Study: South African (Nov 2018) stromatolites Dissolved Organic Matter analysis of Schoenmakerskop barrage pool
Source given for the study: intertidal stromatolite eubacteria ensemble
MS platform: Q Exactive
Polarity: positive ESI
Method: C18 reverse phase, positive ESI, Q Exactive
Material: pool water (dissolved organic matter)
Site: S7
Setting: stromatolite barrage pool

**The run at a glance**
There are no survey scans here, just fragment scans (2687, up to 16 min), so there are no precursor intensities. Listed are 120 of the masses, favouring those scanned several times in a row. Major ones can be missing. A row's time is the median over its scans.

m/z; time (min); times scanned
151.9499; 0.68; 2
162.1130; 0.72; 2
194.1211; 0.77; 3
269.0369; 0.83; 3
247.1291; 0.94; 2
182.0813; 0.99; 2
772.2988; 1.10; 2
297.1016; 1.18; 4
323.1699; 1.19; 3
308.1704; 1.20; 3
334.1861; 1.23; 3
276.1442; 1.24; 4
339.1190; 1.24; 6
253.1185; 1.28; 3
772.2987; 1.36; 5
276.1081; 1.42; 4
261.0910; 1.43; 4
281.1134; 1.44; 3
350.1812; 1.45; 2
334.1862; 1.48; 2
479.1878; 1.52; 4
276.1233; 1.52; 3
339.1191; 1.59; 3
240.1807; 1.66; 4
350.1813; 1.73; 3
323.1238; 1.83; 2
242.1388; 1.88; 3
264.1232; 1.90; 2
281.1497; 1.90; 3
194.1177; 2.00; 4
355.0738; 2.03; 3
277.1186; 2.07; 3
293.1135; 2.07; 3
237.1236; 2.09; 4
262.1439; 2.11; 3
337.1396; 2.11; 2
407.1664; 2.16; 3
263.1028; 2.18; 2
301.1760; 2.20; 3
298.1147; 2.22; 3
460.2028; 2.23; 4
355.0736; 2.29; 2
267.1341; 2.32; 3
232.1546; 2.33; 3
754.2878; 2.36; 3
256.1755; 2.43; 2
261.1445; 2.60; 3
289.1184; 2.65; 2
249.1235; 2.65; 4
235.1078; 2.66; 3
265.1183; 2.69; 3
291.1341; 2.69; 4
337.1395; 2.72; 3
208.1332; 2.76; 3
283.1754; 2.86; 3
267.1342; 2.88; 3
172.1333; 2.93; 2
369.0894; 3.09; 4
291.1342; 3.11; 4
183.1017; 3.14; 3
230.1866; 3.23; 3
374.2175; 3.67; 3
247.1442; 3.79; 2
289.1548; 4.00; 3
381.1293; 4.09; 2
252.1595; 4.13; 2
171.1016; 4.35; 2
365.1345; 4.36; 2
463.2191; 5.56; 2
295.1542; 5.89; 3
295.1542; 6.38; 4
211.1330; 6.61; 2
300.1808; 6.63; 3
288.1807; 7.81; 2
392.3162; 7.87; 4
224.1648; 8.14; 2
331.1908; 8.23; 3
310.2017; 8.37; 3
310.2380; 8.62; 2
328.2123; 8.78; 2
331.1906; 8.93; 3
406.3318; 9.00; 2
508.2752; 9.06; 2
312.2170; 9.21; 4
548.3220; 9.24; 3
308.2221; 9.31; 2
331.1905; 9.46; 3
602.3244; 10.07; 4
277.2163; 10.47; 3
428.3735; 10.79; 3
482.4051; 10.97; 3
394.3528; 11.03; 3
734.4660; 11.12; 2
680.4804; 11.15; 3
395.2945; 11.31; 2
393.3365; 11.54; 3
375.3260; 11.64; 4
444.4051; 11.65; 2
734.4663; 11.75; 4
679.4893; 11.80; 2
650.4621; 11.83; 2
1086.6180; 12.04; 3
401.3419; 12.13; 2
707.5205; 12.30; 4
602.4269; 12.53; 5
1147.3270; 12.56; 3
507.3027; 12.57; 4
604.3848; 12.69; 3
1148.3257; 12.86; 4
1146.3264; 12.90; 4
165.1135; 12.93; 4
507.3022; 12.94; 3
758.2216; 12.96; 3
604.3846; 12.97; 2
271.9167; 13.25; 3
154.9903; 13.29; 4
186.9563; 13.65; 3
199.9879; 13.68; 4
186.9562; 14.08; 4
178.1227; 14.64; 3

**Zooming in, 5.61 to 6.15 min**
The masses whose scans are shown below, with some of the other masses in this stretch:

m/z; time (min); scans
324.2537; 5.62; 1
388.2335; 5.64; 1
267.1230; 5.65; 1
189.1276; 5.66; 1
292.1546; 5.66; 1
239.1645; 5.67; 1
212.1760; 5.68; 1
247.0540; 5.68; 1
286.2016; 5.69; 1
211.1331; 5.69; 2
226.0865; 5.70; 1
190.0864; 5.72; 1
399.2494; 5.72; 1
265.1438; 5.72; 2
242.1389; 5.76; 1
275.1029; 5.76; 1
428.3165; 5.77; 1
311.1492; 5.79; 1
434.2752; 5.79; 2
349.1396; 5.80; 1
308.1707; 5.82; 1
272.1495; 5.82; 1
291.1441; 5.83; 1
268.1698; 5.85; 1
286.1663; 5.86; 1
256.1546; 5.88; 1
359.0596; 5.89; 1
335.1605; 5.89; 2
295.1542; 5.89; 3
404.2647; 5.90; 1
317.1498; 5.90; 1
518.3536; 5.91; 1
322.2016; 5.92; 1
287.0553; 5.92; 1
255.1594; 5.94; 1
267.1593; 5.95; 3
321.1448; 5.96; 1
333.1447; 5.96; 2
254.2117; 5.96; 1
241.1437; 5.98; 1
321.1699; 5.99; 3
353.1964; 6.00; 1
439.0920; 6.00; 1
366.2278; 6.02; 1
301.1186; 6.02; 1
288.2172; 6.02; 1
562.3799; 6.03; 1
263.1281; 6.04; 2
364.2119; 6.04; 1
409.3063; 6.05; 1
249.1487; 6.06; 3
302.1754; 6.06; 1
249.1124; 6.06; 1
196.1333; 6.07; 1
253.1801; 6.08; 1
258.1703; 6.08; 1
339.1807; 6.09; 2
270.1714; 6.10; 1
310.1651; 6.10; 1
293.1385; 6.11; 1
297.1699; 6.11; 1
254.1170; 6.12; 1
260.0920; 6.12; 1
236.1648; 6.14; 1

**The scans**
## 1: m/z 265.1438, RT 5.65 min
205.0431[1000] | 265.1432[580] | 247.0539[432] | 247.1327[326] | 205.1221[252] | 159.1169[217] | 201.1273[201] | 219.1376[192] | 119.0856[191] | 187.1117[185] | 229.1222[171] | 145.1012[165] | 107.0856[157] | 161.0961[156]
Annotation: The ion is C15H21O4+. Estimated probability 1.00.
Fragment ions:
107.0856 C8H11+
119.0856 C9H11+
159.1169 C12H15+
161.0961 C11H13O+
187.1117 C13H15O+ (C2H6O3 lost)
201.1273 C14H17O+ (CH2O2 + H2O lost)
205.1221 C13H17O2+ (C2H4O2 lost)
219.1376 C14H19O2+ (CH2O2 lost)
229.1222 C15H17O2+ (2 H2O lost)
247.1327 C15H19O3+ (H2O lost)
265.1432 precursor

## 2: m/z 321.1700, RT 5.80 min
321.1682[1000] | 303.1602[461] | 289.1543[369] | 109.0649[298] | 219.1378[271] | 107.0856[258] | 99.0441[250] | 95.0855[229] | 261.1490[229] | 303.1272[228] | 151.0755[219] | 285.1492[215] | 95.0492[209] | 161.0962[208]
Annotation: Likely formula C18H24O5 ([M+H]+, ion C18H25O5+). Estimated probability 0.81.
Fragment ions:
95.0492 C6H7O+
95.0855 C7H11+
99.0441 C5H7O2+
107.0856 C8H11+
109.0649 C7H9O+
151.0755 C9H11O2+
161.0962 C11H13O+
219.1378 C14H19O2+
261.1490 C16H21O3+ (C2H4O2 lost)
285.1492 C18H21O3+ (2 H2O lost)
321.1682 precursor

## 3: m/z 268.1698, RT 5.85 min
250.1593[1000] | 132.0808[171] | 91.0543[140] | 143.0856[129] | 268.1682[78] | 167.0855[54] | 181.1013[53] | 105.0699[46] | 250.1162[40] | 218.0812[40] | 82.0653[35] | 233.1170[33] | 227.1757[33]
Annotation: Best structure, with high confidence: Azacyclonol, OC(c1ccccc1)(c1ccccc1)C1CCNCC1 (C18H21NO, [M+H]+). Estimated probability 0.98. Likely class: Benzene and substituted derivatives.
Fragment ions:
91.0543 C7H7+
105.0699 C8H9+
132.0808 C9H10N+
143.0856 C11H11+
167.0855 C13H11+
181.1013 C14H13+ (C4H9NO lost)
250.1593 C18H20N+ (H2O lost)
268.1682 precursor
Candidates for C18H21NO [M+H]+, with the chance of each:
Azacyclonol, OC(c1ccccc1)(c1ccccc1)C1CCNCC1, p=98%
none of these, p=2%

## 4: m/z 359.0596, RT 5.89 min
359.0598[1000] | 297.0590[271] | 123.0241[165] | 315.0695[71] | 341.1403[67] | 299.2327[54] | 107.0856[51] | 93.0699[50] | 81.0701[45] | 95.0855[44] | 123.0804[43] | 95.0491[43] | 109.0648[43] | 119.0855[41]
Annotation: Likely formula C18H12ClFN2O3 ([M+H]+, ion C18H13ClFN2O3+). A better scan would help confirm this. Estimated probability 0.70.
Fragment ions:
81.0701 C6H9+
93.0699 C7H9+
95.0491 C6H7O+
109.0648 C7H9O+
123.0241 C7H4FO+
297.0590 C17H11ClFN2+ (CH2O3 lost)
315.0695 C17H13ClFN2O+ (CO2 lost)
359.0598 precursor

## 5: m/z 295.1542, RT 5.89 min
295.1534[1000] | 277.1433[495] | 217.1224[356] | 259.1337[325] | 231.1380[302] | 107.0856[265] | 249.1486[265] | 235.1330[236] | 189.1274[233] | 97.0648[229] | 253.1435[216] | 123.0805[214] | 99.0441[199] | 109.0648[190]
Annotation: Likely formula C16H22O5 ([M+H]+, ion C16H23O5+). Estimated probability 0.81.
Fragment ions:
97.0648 C6H9O+
99.0441 C5H7O2+
107.0856 C8H11+
109.0648 C7H9O+
189.1274 C13H17O+
217.1224 C14H17O2+ (C2H6O3 lost)
231.1380 C15H19O2+ (CH2O2 + H2O lost)
235.1330 C14H19O3+ (C2H4O2 lost)
249.1486 C15H21O3+ (CH2O2 lost)
253.1435 C14H21O4+ (C2H2O lost)
259.1337 C16H19O3+ (2 H2O lost)
277.1433 C16H21O4+ (H2O lost)
295.1534 precursor
Candidates for C16H22O5 [M+H]+, with the chance of each:
CC1=C(C=O)OC2OC3(C)CCC4C(C)CCC1C24OO3, p=12%
CC=C1C(=O)OC2OC3(C)CCC4C(C)CCC1C24OO3, p=3%
none of these, p=85%

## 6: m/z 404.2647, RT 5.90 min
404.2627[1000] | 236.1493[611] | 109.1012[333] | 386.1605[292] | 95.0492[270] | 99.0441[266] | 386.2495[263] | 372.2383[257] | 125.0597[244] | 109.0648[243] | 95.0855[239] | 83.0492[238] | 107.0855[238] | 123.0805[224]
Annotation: Tentative composition C20H38NO7+. Estimated probability 0.77.
Fragment ions:
83.0492 C5H7O+
95.0492 C6H7O+
95.0855 C7H11+
99.0441 C5H7O2+
107.0855 C8H11+
109.0648 C7H9O+
109.1012 C8H13+
125.0597 C7H9O2+
236.1493 C10H22NO5+
372.2383 C19H34NO6+ (CH4O lost)
404.2627 precursor

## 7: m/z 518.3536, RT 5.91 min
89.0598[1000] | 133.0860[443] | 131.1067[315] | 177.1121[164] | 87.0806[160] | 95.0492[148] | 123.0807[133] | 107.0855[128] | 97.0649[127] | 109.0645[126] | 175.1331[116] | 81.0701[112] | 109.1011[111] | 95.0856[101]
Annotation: Tentative composition C23H52NO11+. Estimated probability 0.84. Likely class: Organooxygen compounds.
Fragment ions:
81.0701 C6H9+
87.0806 C5H11O+
89.0598 C4H9O2+
95.0492 C6H7O+
95.0856 C7H11+
97.0649 C6H9O+
107.0855 C8H11+
109.0645 C7H9O+
109.1011 C8H13+
131.1067 C7H15O2+
175.1331 C9H19O3+
177.1121 C8H17O4+
Candidates for C23H48O11 [M+NH4]+, with the chance of each:
CCCOCCOCCOCCOCCOCCOCCOCCOCCOCCOCCO, p=20%
CC(C)OCCOCCOCCOCCOCCOCCOCCOCCOCCOCCO, p=5%
none of these, p=75%

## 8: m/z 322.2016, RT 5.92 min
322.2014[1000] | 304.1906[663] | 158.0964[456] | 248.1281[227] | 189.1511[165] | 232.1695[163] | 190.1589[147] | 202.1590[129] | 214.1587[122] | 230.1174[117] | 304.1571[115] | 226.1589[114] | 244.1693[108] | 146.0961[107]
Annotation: The ion is C18H28NO4+. Estimated probability 0.98.
Fragment ions:
146.0961 C10H12N+
158.0964 C11H12N+
189.1511 C13H19N+•
190.1589 C13H20N+
202.1590 C14H20N+
214.1587 C15H20N+
226.1589 C16H20N+
232.1695 C15H22NO+ (C3H6O3 lost)
244.1693 C16H22NO+ (C2H6O3 lost)
248.1281 C14H18NO3+ (C4H10O lost)
304.1906 C18H26NO3+ (H2O lost)
322.2014 precursor

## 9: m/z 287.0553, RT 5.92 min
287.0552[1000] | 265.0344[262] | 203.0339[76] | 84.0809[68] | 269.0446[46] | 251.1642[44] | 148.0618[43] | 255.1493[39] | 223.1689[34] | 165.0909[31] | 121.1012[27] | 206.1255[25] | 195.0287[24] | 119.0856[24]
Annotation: Losses from the precursor: H2O to 269.0446. By mass alone: 148.0618 C6H6N5+, 84.0809 C5H10N+. Often a marker: 84.0809 (lysine or pipecolate immonium); isomers are possible.

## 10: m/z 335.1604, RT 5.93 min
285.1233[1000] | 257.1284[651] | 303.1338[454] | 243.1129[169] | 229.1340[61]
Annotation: Likely formula C17H22N2O5 ([M+H]+, ion C17H23N2O5+). Estimated probability 0.93.
Fragment ions:
229.1340 C14H17N2O+
243.1129 C14H15N2O2+ (C3H8O3 lost)
257.1284 C15H17N2O2+ (C2H6O3 lost)
285.1233 C16H17N2O3+
303.1338 C16H19N2O4+ (CH4O lost)

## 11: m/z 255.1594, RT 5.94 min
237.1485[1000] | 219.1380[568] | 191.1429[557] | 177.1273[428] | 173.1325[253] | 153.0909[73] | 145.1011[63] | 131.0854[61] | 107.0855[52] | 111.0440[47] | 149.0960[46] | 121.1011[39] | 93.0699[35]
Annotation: Likely formula C14H22O4 ([M+H]+, ion C14H23O4+). Estimated probability 0.96.
Fragment ions:
107.0855 C8H11+
111.0440 C6H7O2+
131.0854 C10H11+
149.0960 C10H13O+
153.0909 C9H13O2+
173.1325 C13H17+
177.1273 C12H17O+ (C2H6O3 lost)
191.1429 C13H19O+ (CH2O2 + H2O lost)
219.1380 C14H19O2+ (2 H2O lost)
237.1485 C14H21O3+ (H2O lost)

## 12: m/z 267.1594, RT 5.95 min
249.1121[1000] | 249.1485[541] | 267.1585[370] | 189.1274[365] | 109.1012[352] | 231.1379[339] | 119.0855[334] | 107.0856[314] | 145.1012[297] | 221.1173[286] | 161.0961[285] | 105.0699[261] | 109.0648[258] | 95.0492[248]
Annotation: The ion is C15H23O4+. Estimated probability 1.00.
Fragment ions:
95.0492 C6H7O+
105.0699 C8H9+
107.0856 C8H11+
109.0648 C7H9O+
109.1012 C8H13+
119.0855 C9H11+
161.0961 C11H13O+
189.1274 C13H17O+ (C2H6O3 lost)
221.1173 C13H17O3+ (C2H6O lost)
231.1379 C15H19O2+ (2 H2O lost)
249.1485 C15H21O3+ (H2O lost)
267.1585 precursor
Candidates, with the chance of each:
CC1=COC2OC3(C)CCC4C(C)CCC1C24OO3 as [M+H]+, p=7%
Dihydroartemisinin, CC1CCC2C(C)C(O)OC3OC4(C)CCC1C32OO4 as [M+H-H2O]+, p=6%
none of these, p=87%

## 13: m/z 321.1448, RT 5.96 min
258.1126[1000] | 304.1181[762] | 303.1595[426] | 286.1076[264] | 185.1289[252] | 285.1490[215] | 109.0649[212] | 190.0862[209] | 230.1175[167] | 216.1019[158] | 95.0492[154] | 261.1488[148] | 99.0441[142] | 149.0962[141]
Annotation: Likely formula C16H17NO5 ([M+NH4]+, ion C16H21N2O5+). Estimated probability 0.85.
Fragment ions:
95.0492 C6H7O+
99.0441 C5H7O2+
109.0649 C7H9O+
149.0962 C10H13O+
185.1289 C9H17N2O2+
190.0862 C11H12NO2+
216.1019 C13H14NO2+
230.1175 C14H16NO2+ (C2H5NO3 lost)
258.1126 C15H16NO3+ (CH5NO2 lost)
286.1076 C16H16NO4+ (H2O + NH3 lost)
304.1181 C16H18NO5+ (NH3 lost)

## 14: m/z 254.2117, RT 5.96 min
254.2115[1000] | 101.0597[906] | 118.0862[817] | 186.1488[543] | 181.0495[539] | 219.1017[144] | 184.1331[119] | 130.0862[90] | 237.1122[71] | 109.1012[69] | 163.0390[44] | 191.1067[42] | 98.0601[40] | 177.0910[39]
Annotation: The ion is C15H28NO2+. Estimated probability 0.98.
Fragment ions:
98.0601 C5H8NO+
101.0597 C5H9O2+
109.1012 C8H13+
118.0862 C5H12NO2+
130.0862 C6H12NO2+
184.1331 C10H18NO2+ (C5H10 lost)
186.1488 C10H20NO2+ (C5H8 lost)
254.2115 precursor

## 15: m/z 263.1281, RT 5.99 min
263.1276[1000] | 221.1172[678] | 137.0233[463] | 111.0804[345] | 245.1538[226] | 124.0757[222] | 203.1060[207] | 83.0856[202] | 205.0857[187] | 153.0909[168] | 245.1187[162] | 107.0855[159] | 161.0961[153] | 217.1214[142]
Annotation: The ion is C15H19O4+. Estimated probability 1.00.
Fragment ions:
83.0856 C6H11+
107.0855 C8H11+
111.0804 C7H11O+
137.0233 C7H5O3+
153.0909 C9H13O2+
161.0961 C11H13O+
203.1060 C13H15O2+ (C2H4O2 lost)
205.0857 C12H13O3+ (C3H6O lost)
217.1214 C14H17O2+ (CH2O2 lost)
221.1172 C13H17O3+ (C2H2O lost)
263.1276 precursor

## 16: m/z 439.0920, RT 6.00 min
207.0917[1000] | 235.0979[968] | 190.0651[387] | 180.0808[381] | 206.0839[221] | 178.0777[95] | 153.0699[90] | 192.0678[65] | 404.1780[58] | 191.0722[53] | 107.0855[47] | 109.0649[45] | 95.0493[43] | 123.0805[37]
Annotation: Tentative formulas, best first: C17H19N4O8S+ 0.58. If right, neutral C17H18N4O8S, [M+H]+. Under C17H19N4O8S+: assigned product ions: 235.0979 C14H11N4+, 109.0649 C7H9O+, 107.0855 C8H11+, 95.0493 C6H7O+.

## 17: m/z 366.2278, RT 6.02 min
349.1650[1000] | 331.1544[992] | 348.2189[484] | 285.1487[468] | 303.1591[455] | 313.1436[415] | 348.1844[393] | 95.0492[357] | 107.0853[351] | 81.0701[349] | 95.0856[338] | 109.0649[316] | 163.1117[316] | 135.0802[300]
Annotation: Tentative composition C20H32NO5+. Estimated probability 0.85.
Fragment ions:
81.0701 C6H9+
95.0492 C6H7O+
95.0856 C7H11+
107.0853 C8H11+
109.0649 C7H9O+
163.1117 C11H15O+
285.1487 C18H21O3+
303.1591 C18H23O4+

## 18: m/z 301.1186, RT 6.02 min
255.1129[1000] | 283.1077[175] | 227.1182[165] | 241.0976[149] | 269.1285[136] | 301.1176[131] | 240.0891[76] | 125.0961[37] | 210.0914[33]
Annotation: The ion is C16H17N2O4+. Estimated probability 1.00.
Fragment ions:
227.1182 C14H15N2O+ (C2H2O3 lost)
241.0976 C14H13N2O2+ (C2H4O2 lost)
255.1129 C15H15N2O2+ (CH2O2 lost)
283.1077 C16H15N2O3+ (H2O lost)
301.1176 precursor

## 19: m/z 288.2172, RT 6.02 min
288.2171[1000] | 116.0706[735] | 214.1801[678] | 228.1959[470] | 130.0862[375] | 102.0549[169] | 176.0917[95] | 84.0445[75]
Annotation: The ion is C15H30NO4+. Estimated probability 1.00.
Fragment ions:
84.0445 C4H6NO+
102.0549 C4H8NO2+
116.0706 C5H10NO2+
130.0862 C6H12NO2+
176.0917 C7H14NO4+
214.1801 C12H24NO2+ (C3H6O2 lost)
228.1959 C13H26NO2+ (C2H4O2 lost)
288.2171 precursor

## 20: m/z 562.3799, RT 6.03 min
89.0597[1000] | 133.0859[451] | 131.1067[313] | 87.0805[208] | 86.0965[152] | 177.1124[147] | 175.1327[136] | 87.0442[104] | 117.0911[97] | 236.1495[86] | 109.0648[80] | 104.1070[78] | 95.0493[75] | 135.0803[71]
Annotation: Likely formula C25H52O12 ([M+NH4]+, ion C25H56NO12+). Estimated probability 0.98. Likely class: Organooxygen compounds.
Fragment ions:
87.0442 C4H7O2+
87.0805 C5H11O+
89.0597 C4H9O2+
95.0493 C6H7O+
109.0648 C7H9O+
117.0911 C6H13O2+
131.1067 C7H15O2+
175.1327 C9H19O3+
177.1124 C8H17O4+
236.1495 C10H22NO5+
Candidates for C25H52O12 [M+NH4]+, with the chance of each:
CCCOCCOCCOCCOCCOCCOCCOCCOCCOCCOCCOCCO, p=24%
CC(C)OCCOCCOCCOCCOCCOCCOCCOCCOCCOCCOCCO, p=13%
none of these, p=63%

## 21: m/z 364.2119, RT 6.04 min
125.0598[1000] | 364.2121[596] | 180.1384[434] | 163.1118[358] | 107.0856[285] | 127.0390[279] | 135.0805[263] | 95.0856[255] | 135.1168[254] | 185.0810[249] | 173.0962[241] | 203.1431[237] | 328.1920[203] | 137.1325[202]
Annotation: The ion is C20H30NO5+. Estimated probability 0.98.
Fragment ions:
95.0856 C7H11+
107.0856 C8H11+
125.0598 C7H9O2+
127.0390 C6H7O3+
135.1168 C10H15+
137.1325 C10H17+
163.1118 C11H15O+
173.0962 C12H13O+
180.1384 C11H18NO+
185.0810 C9H13O4+
203.1431 C14H19O+
364.2121 precursor

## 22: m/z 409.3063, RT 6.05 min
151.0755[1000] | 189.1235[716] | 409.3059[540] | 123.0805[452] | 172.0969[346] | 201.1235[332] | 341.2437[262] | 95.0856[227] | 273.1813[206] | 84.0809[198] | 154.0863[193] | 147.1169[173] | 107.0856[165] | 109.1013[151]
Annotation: Tentative composition C23H41N2O4+. Estimated probability 0.52.
Fragment ions:
84.0809 C5H10N+
95.0856 C7H11+
107.0856 C8H11+
109.1013 C8H13+
147.1169 C11H15+
151.0755 C9H11O2+
154.0863 C8H12NO2+
172.0969 C8H14NO3+
189.1235 C8H17N2O3+
201.1235 C9H17N2O3+
273.1813 C13H25N2O4+
341.2437 C18H33N2O4+ (C5H8 lost)
409.3059 precursor

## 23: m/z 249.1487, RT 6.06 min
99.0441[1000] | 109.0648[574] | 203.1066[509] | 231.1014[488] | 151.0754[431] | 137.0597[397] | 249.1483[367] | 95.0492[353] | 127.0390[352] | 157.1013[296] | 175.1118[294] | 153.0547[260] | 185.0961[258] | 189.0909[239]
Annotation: The ion is C15H21O3+. Estimated probability 1.00.
Fragment ions:
95.0492 C6H7O+
99.0441 C5H7O2+
109.0648 C7H9O+
127.0390 C6H7O3+
137.0597 C8H9O2+
151.0754 C9H11O2+ (C6H10O lost)
153.0547 C8H9O3+ (C7H12 lost)
157.1013 C12H13+ (C3H8O3 lost)
175.1118 C12H15O+ (C3H6O2 lost)
185.0961 C13H13O+
189.0909 C12H13O2+ (C3H8O lost)
203.1066 C13H15O2+ (C2H6O lost)
249.1483 precursor

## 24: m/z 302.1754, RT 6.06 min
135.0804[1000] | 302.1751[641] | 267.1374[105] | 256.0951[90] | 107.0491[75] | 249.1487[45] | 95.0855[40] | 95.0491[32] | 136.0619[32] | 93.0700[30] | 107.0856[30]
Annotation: Likely formula C18H20O3 ([M+NH4]+, ion C18H24NO3+). Estimated probability 0.84.
Fragment ions:
107.0491 C7H7O+
249.1487 C15H21O3+ (C3H3N lost)
267.1374 C18H19O2+ (H2O + NH3 lost)
302.1751 precursor

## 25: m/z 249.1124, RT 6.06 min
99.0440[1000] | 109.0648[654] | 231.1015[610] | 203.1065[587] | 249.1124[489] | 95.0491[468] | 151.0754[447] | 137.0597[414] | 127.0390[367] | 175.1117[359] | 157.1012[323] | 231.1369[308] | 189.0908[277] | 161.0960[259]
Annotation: The ion is C14H17O4+. Estimated probability 1.00.
Fragment ions:
95.0491 C6H7O+
99.0440 C5H7O2+
109.0648 C7H9O+
127.0390 C6H7O3+
137.0597 C8H9O2+
151.0754 C9H11O2+ (C5H6O2 lost)
157.1012 C12H13+ (C2H4O4 lost)
161.0960 C11H13O+ (C3H4O3 lost)
175.1117 C12H15O+ (C2H2O3 lost)
189.0908 C12H13O2+ (C2H4O2 lost)
203.1065 C13H15O2+ (CH2O2 lost)
231.1015 C14H15O3+ (H2O lost)
249.1124 precursor

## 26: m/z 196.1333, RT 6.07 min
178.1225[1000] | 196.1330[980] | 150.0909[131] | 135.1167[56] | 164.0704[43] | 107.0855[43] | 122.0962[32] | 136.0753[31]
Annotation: The ion is C11H18NO2+. Estimated probability 1.00.
Fragment ions:
107.0855 C8H11+ (C3H7NO2 lost)
135.1167 C10H15+ (CH3NO2 lost)
150.0909 C9H12NO+ (C2H6O lost)
178.1225 C11H16NO+ (H2O lost)
196.1330 precursor

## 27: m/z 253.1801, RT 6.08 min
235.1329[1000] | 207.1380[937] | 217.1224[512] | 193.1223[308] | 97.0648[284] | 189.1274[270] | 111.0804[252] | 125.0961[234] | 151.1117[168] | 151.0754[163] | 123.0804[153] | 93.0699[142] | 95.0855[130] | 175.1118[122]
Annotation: Likely formula C15H24O3 ([M+H]+, ion C15H25O3+). Estimated probability 0.80.
Fragment ions:
93.0699 C7H9+
95.0855 C7H11+
97.0648 C6H9O+
111.0804 C7H11O+
125.0961 C8H13O+
151.0754 C9H11O2+
151.1117 C10H15O+
175.1118 C12H15O+
189.1274 C13H17O+
193.1223 C12H17O2+ (C3H8O lost)
207.1380 C13H19O2+ (C2H6O lost)

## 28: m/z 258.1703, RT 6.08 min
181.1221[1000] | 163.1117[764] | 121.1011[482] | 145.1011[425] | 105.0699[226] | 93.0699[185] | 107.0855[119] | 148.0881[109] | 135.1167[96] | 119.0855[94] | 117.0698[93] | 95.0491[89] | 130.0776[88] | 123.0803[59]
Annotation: Likely formula C13H20O4 ([M+NH4]+, ion C13H24NO4+). Estimated probability 0.99.
Fragment ions:
93.0699 C7H9+
95.0491 C6H7O+
105.0699 C8H9+
107.0855 C8H11+
117.0698 C9H9+
119.0855 C9H11+
135.1167 C10H15+
148.0881 C10H12O+•
163.1117 C11H15O+
181.1221 C11H17O2+ (C2H7NO2 lost)

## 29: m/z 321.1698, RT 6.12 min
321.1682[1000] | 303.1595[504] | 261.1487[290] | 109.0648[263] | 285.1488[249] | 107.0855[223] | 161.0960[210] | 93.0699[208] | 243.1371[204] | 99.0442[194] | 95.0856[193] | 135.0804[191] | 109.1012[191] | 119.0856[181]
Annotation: The ion is C18H25O5+. Estimated probability 1.00.
Fragment ions:
93.0699 C7H9+
95.0856 C7H11+
99.0442 C5H7O2+
107.0855 C8H11+
109.0648 C7H9O+
109.1012 C8H13+
119.0856 C9H11+
161.0960 C11H13O+
243.1371 C16H19O2+ (C2H6O3 lost)
261.1487 C16H21O3+ (C2H4O2 lost)
285.1488 C18H21O3+ (2 H2O lost)
303.1595 C18H23O4+ (H2O lost)
321.1682 precursor

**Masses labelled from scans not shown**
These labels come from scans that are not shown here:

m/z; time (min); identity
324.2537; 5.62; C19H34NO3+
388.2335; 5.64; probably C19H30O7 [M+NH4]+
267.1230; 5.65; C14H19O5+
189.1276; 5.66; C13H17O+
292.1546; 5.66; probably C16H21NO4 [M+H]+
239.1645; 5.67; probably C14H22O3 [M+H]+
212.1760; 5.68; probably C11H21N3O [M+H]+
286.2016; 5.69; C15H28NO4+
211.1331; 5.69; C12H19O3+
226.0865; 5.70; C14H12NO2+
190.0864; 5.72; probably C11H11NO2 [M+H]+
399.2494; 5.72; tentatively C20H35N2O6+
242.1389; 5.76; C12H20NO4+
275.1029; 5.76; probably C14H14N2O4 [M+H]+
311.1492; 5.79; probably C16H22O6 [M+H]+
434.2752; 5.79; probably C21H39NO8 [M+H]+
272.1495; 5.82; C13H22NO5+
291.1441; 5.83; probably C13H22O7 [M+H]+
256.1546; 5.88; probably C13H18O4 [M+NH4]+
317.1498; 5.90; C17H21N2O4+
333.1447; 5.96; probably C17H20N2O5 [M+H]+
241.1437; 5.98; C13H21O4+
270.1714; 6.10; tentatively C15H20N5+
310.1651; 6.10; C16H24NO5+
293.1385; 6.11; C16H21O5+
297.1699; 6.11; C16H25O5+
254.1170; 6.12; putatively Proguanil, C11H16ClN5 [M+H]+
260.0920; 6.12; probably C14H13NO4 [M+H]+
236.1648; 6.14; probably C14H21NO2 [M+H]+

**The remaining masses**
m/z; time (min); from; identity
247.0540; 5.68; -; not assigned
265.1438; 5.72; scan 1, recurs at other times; C15H21O4+ (perhaps background, or a peak's tail)
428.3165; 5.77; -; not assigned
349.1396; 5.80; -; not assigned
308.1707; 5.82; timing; probably [M+NH4]+ of the molecule that gives 291.1441 (C13H22O7)
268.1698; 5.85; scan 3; Azacyclonol, C18H21NO [M+H]+
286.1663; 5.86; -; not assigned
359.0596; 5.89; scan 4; probably C18H12ClFN2O3 [M+H]+
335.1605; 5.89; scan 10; probably C17H22N2O5 [M+H]+
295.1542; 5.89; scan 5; probably C16H22O5 [M+H]+
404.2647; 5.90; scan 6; tentatively C20H38NO7+
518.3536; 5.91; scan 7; tentatively C23H52NO11+
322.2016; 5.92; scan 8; C18H28NO4+
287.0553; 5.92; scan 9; not assigned
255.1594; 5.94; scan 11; probably C14H22O4 [M+H]+
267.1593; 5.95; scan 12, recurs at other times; C15H23O4+ (perhaps background, or a peak's tail)
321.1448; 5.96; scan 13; probably C16H17NO5 [M+NH4]+
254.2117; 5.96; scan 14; C15H28NO2+
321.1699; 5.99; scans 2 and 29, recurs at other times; probably C18H24O5 [M+H]+ (perhaps background, or a peak's tail)
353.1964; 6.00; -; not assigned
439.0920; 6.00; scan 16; not assigned
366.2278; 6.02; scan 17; tentatively C20H32NO5+
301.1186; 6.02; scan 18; C16H17N2O4+
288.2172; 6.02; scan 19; C15H30NO4+
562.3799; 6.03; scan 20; probably C25H52O12 [M+NH4]+
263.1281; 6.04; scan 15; C15H19O4+
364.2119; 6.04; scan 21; C20H30NO5+
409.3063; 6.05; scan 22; tentatively C23H41N2O4+
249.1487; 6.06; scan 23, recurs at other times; C15H21O3+ (perhaps background, or a peak's tail)
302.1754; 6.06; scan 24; probably C18H20O3 [M+NH4]+
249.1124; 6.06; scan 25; C14H17O4+
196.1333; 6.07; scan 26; C11H18NO2+
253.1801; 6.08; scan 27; probably C15H24O3 [M+H]+
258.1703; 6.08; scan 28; probably C13H20O4 [M+NH4]+
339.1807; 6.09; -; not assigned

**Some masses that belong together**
- At 5.83 min, 2 masses probably come from one molecule, C13H22O7: 291.1441 [M+H]+ and 308.1707 [M+NH4]+.